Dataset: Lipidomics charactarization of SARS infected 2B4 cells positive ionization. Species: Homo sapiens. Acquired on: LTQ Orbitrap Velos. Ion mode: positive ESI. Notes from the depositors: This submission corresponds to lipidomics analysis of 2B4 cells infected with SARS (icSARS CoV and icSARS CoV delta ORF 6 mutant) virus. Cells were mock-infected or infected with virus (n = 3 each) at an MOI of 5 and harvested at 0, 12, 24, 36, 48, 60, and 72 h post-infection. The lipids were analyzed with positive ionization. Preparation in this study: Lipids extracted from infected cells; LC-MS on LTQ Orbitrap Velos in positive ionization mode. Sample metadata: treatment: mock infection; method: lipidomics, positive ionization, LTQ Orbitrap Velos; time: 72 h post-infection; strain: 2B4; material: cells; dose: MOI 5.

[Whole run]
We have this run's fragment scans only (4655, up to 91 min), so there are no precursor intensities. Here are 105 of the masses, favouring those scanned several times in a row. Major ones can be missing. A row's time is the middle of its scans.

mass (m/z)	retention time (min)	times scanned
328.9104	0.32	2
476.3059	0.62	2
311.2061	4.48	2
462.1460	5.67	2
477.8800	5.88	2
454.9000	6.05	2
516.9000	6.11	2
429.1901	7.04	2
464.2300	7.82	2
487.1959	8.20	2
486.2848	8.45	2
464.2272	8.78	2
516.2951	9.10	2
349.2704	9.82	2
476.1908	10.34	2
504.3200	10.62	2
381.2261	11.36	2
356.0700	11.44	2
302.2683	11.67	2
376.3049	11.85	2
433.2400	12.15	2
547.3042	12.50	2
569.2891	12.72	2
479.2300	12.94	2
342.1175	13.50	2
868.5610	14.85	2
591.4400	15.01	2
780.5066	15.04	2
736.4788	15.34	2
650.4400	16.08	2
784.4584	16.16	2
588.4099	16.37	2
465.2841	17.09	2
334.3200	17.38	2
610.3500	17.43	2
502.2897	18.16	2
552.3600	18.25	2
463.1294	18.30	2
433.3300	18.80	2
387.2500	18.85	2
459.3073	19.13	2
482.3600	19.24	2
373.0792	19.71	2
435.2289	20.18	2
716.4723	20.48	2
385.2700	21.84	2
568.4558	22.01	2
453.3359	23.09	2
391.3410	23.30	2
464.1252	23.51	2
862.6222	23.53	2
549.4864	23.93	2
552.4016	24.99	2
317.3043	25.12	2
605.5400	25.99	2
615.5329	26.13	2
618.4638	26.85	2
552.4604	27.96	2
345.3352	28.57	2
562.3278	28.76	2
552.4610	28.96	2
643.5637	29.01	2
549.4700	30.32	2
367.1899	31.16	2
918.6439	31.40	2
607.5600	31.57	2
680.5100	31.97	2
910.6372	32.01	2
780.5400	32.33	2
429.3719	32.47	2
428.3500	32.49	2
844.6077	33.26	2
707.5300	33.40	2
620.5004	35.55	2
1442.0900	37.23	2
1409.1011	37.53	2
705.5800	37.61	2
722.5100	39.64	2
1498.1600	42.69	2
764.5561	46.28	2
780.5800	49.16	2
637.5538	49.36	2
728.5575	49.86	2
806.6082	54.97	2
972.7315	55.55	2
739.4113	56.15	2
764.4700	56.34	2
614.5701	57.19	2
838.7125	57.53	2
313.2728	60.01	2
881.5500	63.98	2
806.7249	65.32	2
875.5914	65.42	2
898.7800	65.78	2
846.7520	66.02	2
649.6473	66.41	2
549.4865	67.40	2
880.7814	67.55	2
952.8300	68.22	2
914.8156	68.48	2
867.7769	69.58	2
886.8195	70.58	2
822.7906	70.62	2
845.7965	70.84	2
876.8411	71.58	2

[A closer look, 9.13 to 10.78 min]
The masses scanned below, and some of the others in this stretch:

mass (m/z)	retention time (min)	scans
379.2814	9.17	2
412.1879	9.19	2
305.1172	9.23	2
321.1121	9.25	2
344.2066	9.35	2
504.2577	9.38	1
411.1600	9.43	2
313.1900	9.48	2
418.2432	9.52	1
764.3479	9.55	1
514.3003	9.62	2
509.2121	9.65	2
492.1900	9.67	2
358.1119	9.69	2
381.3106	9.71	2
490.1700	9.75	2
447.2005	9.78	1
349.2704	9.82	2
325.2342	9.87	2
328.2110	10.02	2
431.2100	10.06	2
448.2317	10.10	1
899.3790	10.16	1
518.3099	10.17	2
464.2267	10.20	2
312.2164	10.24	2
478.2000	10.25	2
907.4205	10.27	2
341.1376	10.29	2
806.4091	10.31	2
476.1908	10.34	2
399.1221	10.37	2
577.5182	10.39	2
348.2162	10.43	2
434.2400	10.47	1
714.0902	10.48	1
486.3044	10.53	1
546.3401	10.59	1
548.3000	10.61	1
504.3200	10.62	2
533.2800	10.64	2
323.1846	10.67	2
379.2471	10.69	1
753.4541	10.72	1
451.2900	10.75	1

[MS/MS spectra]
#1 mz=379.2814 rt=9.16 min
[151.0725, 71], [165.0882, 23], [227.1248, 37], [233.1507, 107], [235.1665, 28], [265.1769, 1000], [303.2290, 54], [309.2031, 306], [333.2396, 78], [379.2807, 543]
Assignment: Ranked ion formulas (unconfirmed): C21H40NaO4+ 0.22. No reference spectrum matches.

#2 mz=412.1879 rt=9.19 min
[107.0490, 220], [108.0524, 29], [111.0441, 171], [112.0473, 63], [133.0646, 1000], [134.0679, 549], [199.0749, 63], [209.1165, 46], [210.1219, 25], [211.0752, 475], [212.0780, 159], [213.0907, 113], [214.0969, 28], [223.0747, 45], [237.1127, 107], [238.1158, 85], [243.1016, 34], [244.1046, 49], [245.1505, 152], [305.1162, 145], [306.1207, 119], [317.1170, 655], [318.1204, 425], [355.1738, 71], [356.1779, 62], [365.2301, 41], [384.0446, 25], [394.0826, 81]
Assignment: Ion formula probably C21H31ClNO5+. Class: Benzene and substituted derivatives. A better scan would help confirm this.
Peaks: 107.0490 C7H7O+; 111.0441 C6H7O2+; 133.0646 C9H9O+; 199.0749 C13H11O2+; 209.1165 C12H17O3+; 211.0752 C14H11O2+; 213.0907 C14H13O2+; 223.0747 C15H11O2+; 237.1127 C13H17O4+ (loss of C8H14ClNO); 305.1162 C14H22ClO5+ (loss of C7H9N); 317.1170 C18H20ClNO2+•

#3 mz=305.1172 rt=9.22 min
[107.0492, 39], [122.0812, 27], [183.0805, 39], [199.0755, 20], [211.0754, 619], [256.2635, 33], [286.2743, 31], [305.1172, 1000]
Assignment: Composition C20H17O3+; not identified further.
Peaks: 107.0492 C7H7O+ (loss of C13H10O2); 183.0805 C13H11O+ (loss of C7H6O2); 211.0754 C14H11O2+ (loss of C6H6O); 305.1172 precursor

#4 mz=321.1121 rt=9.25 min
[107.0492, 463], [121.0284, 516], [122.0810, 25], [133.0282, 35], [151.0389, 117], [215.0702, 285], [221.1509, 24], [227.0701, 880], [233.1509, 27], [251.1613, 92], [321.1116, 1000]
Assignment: C20H17O4+; most likely C20H16O4 as [M+H]+. No structure assigned.
Peaks: 107.0492 C7H7O+; 121.0284 C7H5O2+; 151.0389 C8H7O3+ (loss of C12H10O); 215.0702 C13H11O3+ (loss of C7H6O); 227.0701 C14H11O3+ (loss of C6H6O); 321.1116 precursor

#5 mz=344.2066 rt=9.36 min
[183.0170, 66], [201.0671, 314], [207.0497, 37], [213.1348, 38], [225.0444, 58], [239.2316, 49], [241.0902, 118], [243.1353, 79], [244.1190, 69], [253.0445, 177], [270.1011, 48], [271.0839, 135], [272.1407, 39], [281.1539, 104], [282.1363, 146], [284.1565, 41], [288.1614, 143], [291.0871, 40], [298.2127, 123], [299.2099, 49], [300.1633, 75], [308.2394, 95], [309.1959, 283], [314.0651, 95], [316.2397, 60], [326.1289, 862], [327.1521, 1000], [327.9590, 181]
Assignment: Ion formula probably C17H30NO6+. A better scan would help confirm this. Much of the strong signal is not assigned to this ion.

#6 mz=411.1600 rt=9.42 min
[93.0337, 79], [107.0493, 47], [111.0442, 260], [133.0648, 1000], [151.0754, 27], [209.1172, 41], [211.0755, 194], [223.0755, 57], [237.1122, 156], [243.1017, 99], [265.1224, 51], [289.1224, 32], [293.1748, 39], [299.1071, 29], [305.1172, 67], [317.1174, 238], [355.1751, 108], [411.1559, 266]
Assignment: By mass alone: 111.0442 C6H7O2+, 93.0337 C6H5O+. Ranked ion formulas (unconfirmed): C24H27O4S+ 0.23; C27H23O4+ 0.10. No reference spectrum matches.

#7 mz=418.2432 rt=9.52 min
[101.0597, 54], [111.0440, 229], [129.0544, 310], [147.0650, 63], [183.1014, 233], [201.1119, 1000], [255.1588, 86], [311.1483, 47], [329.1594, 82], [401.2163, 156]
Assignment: Composition C20H36NO8+; not identified further.
Peaks: 101.0597 C5H9O2+; 111.0440 C6H7O2+; 129.0544 C6H9O3+; 147.0650 C6H11O4+; 183.1014 C10H15O3+; 201.1119 C10H17O4+; 255.1588 C14H23O4+ (loss of C6H13NO4); 329.1594 C16H25O7+ (loss of C4H11NO); 401.2163 C20H33O8+ (loss of NH3)

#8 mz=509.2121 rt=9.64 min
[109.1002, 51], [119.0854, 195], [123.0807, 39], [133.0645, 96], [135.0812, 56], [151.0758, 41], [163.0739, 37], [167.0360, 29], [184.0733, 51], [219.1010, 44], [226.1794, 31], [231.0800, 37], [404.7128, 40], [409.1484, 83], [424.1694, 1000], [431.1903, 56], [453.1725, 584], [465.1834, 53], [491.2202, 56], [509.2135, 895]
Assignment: By mass alone: 135.0812 C9H11O+, 119.0854 C9H11+. No formula scored well. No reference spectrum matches.

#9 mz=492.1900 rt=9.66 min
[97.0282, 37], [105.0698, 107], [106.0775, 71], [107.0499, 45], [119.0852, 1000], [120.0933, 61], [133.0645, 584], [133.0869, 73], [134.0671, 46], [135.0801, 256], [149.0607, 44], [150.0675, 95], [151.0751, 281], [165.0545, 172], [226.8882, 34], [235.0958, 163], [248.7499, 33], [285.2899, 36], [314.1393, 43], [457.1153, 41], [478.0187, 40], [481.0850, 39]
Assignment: By mass alone: 119.0852 C9H11+, 105.0698 C8H9+. Ranked ion formulas (unconfirmed): C30H26N3O4+ 0.23. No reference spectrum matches.

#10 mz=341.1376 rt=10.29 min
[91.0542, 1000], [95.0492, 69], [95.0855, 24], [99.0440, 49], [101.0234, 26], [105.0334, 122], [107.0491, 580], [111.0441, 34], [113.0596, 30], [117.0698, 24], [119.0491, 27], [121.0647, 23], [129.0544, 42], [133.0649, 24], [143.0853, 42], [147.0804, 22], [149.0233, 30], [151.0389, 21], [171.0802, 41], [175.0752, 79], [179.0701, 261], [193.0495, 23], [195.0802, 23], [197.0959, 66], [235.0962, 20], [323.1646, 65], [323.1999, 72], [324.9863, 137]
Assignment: C20H21O5+; most likely C20H20O5 as [M+H]+. No structure assigned.
Peaks: 91.0542 C7H7+; 95.0492 C6H7O+; 99.0440 C5H7O2+; 105.0334 C7H5O+; 107.0491 C7H7O+; 129.0544 C6H9O3+; 143.0853 C11H11+ (loss of C9H10O5); 171.0802 C12H11O+ (loss of C8H10O4); 175.0752 C11H11O2+ (loss of C9H10O3); 179.0701 C10H11O3+ (loss of C10H10O2); 197.0959 C14H13O+ (loss of C6H8O4)

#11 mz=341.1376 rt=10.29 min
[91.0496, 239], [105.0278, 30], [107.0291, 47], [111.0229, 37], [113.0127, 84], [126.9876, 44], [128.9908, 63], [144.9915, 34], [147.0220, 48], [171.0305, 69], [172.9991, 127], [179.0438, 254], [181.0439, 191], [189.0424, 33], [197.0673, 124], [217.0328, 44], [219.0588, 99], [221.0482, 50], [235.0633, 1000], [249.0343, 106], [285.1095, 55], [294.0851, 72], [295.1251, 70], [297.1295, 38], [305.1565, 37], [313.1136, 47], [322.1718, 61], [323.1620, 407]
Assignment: Composition C20H21O5+; not identified further. A better scan would help confirm this. Much of the strong signal is not assigned to this ion.

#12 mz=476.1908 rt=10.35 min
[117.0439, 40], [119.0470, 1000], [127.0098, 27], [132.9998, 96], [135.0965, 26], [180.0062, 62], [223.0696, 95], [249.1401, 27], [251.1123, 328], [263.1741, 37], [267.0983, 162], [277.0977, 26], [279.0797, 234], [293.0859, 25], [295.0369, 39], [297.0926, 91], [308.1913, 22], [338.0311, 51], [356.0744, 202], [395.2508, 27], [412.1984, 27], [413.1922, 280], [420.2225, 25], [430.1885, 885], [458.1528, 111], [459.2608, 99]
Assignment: Ion formula probably C24H30NO9+. A better scan would help confirm this.

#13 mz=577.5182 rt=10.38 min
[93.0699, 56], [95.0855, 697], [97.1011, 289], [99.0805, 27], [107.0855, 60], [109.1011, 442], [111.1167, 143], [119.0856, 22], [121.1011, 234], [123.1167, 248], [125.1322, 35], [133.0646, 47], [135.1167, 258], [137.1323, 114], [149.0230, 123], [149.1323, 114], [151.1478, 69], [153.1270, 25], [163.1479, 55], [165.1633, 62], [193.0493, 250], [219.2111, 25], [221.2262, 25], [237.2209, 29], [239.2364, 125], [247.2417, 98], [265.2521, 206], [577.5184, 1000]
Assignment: Composition C37H69O4+; not identified further. Class: Glycerolipids.
Peaks: 93.0699 C7H9+; 95.0855 C7H11+; 97.1011 C7H13+; 107.0855 C8H11+; 109.1011 C8H13+; 111.1167 C8H15+; 121.1011 C9H13+; 123.1167 C9H15+; 125.1322 C9H17+; 133.0646 C9H9O+; 135.1167 C10H15+; 137.1323 C10H17+; 149.1323 C11H17+; 151.1478 C11H19+; 163.1479 C12H19+; 165.1633 C12H21+; 237.2209 C16H29O+; 239.2364 C16H31O+; 247.2417 C18H31+; 265.2521 C18H33O+; 577.5184 precursor

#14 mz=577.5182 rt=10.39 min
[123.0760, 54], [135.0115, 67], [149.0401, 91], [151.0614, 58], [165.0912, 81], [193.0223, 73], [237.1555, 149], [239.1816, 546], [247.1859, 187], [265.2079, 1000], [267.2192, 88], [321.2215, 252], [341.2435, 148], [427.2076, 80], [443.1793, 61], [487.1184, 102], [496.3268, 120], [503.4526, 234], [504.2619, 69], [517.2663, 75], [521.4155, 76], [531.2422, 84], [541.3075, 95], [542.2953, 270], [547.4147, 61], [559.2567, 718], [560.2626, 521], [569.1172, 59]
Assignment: Composition C37H69O4+; not identified further. A better scan would help confirm this. Much of the strong signal is not assigned to this ion.

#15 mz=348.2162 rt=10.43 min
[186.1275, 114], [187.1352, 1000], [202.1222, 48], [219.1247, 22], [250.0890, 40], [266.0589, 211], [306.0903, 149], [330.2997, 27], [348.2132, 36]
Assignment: Ion formula probably C20H30NO4+. A better scan would help confirm this.
Peaks: 186.1275 C13H16N+ (loss of C7H14O4); 187.1352 C13H17N+•; 202.1222 C13H16NO+ (loss of C7H14O3); 348.2132 precursor

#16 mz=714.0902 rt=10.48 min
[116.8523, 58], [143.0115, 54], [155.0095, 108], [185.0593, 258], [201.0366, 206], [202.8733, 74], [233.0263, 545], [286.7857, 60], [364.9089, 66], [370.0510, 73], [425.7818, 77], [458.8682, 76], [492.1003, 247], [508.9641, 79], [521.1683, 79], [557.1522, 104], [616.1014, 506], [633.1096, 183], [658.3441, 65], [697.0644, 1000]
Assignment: C36H28NO9S3+; most likely C36H24O9S3 as [M+NH4]+. No structure assigned.
Peaks: 185.0593 C12H9O2+; 201.0366 C12H9OS+; 233.0263 C12H9O3S+; 697.0644 C36H25O9S3+ (loss of NH3)

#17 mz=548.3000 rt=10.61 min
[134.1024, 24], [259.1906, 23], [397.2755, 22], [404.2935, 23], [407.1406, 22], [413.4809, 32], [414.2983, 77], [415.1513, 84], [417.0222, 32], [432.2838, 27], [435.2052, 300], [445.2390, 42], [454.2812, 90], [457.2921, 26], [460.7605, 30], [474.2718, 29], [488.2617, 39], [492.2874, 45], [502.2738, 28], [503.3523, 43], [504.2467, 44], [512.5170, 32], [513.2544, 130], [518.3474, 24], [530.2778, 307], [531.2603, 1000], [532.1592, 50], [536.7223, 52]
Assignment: Ion formula probably C33H42NO6+. A better scan would help confirm this.

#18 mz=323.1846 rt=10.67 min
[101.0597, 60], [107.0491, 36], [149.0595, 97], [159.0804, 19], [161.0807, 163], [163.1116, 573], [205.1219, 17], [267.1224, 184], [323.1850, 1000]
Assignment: Ion formula probably C18H27O5+.
Peaks: 101.0597 C5H9O2+; 107.0491 C7H7O+; 149.0595 C9H9O2+ (loss of C9H18O3); 161.0807 C7H13O4+ (loss of C11H14O); 163.1116 C11H15O+ (loss of C7H12O4); 267.1224 C14H19O5+ (loss of C4H8); 323.1850 precursor

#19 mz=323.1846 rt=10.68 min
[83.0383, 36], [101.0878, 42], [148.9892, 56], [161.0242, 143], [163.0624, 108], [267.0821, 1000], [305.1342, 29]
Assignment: Ion formula probably C18H27O5+. A better scan would help confirm this. Much of the strong signal is not assigned to this ion.

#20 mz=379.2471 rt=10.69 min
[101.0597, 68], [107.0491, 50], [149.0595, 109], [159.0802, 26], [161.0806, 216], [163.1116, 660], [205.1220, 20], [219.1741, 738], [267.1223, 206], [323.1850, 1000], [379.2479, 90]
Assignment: Ion formula probably C22H35O5+.
Peaks: 101.0597 C5H9O2+; 107.0491 C7H7O+; 149.0595 C9H9O2+; 161.0806 C7H13O4+; 163.1116 C11H15O+; 219.1741 C15H23O+ (loss of C7H12O4); 267.1223 C14H19O5+ (loss of C8H16); 323.1850 C18H27O5+ (loss of C4H8); 379.2479 precursor

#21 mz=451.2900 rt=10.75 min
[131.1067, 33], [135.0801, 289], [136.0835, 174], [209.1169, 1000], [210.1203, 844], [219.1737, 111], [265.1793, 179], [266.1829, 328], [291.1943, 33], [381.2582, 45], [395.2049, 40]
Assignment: Ranked ion formulas (unconfirmed): C23H39N4O5+ 0.10. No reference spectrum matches.

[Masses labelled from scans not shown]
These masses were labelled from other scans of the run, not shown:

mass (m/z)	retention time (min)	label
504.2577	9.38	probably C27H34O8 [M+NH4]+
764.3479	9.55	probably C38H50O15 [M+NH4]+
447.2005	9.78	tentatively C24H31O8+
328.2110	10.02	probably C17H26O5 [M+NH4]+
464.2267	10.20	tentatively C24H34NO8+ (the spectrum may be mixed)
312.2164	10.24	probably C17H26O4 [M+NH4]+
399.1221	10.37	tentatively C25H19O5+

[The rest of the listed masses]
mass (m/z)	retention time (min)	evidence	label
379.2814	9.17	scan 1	unknown
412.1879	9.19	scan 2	tentatively C21H31ClNO5+
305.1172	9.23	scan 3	C20H17O3+
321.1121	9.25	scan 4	probably C20H16O4 [M+H]+
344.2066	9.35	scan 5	tentatively C17H30NO6+ (the spectrum may be mixed)
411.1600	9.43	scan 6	unknown
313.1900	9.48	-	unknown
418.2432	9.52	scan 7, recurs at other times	C20H36NO8+ (perhaps background, or a peak's tail)
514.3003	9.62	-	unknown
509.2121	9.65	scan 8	unknown
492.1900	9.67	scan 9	unknown
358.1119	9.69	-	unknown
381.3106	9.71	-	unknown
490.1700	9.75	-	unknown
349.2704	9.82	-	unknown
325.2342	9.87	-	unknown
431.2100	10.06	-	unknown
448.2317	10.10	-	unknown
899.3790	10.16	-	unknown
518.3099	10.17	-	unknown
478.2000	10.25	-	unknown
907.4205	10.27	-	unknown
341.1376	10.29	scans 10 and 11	probably C20H20O5 [M+H]+
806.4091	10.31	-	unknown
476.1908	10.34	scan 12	tentatively C24H30NO9+
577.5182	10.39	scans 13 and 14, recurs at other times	C37H69O4+ (perhaps background, or a peak's tail)
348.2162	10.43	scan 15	tentatively C20H30NO4+
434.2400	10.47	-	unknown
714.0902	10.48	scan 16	probably C36H24O9S3 [M+NH4]+
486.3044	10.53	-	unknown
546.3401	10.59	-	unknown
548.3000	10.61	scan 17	tentatively C33H42NO6+
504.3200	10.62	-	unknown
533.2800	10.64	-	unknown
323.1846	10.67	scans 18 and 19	tentatively C18H27O5+
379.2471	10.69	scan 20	tentatively C22H35O5+
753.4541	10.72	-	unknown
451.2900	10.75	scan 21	unknown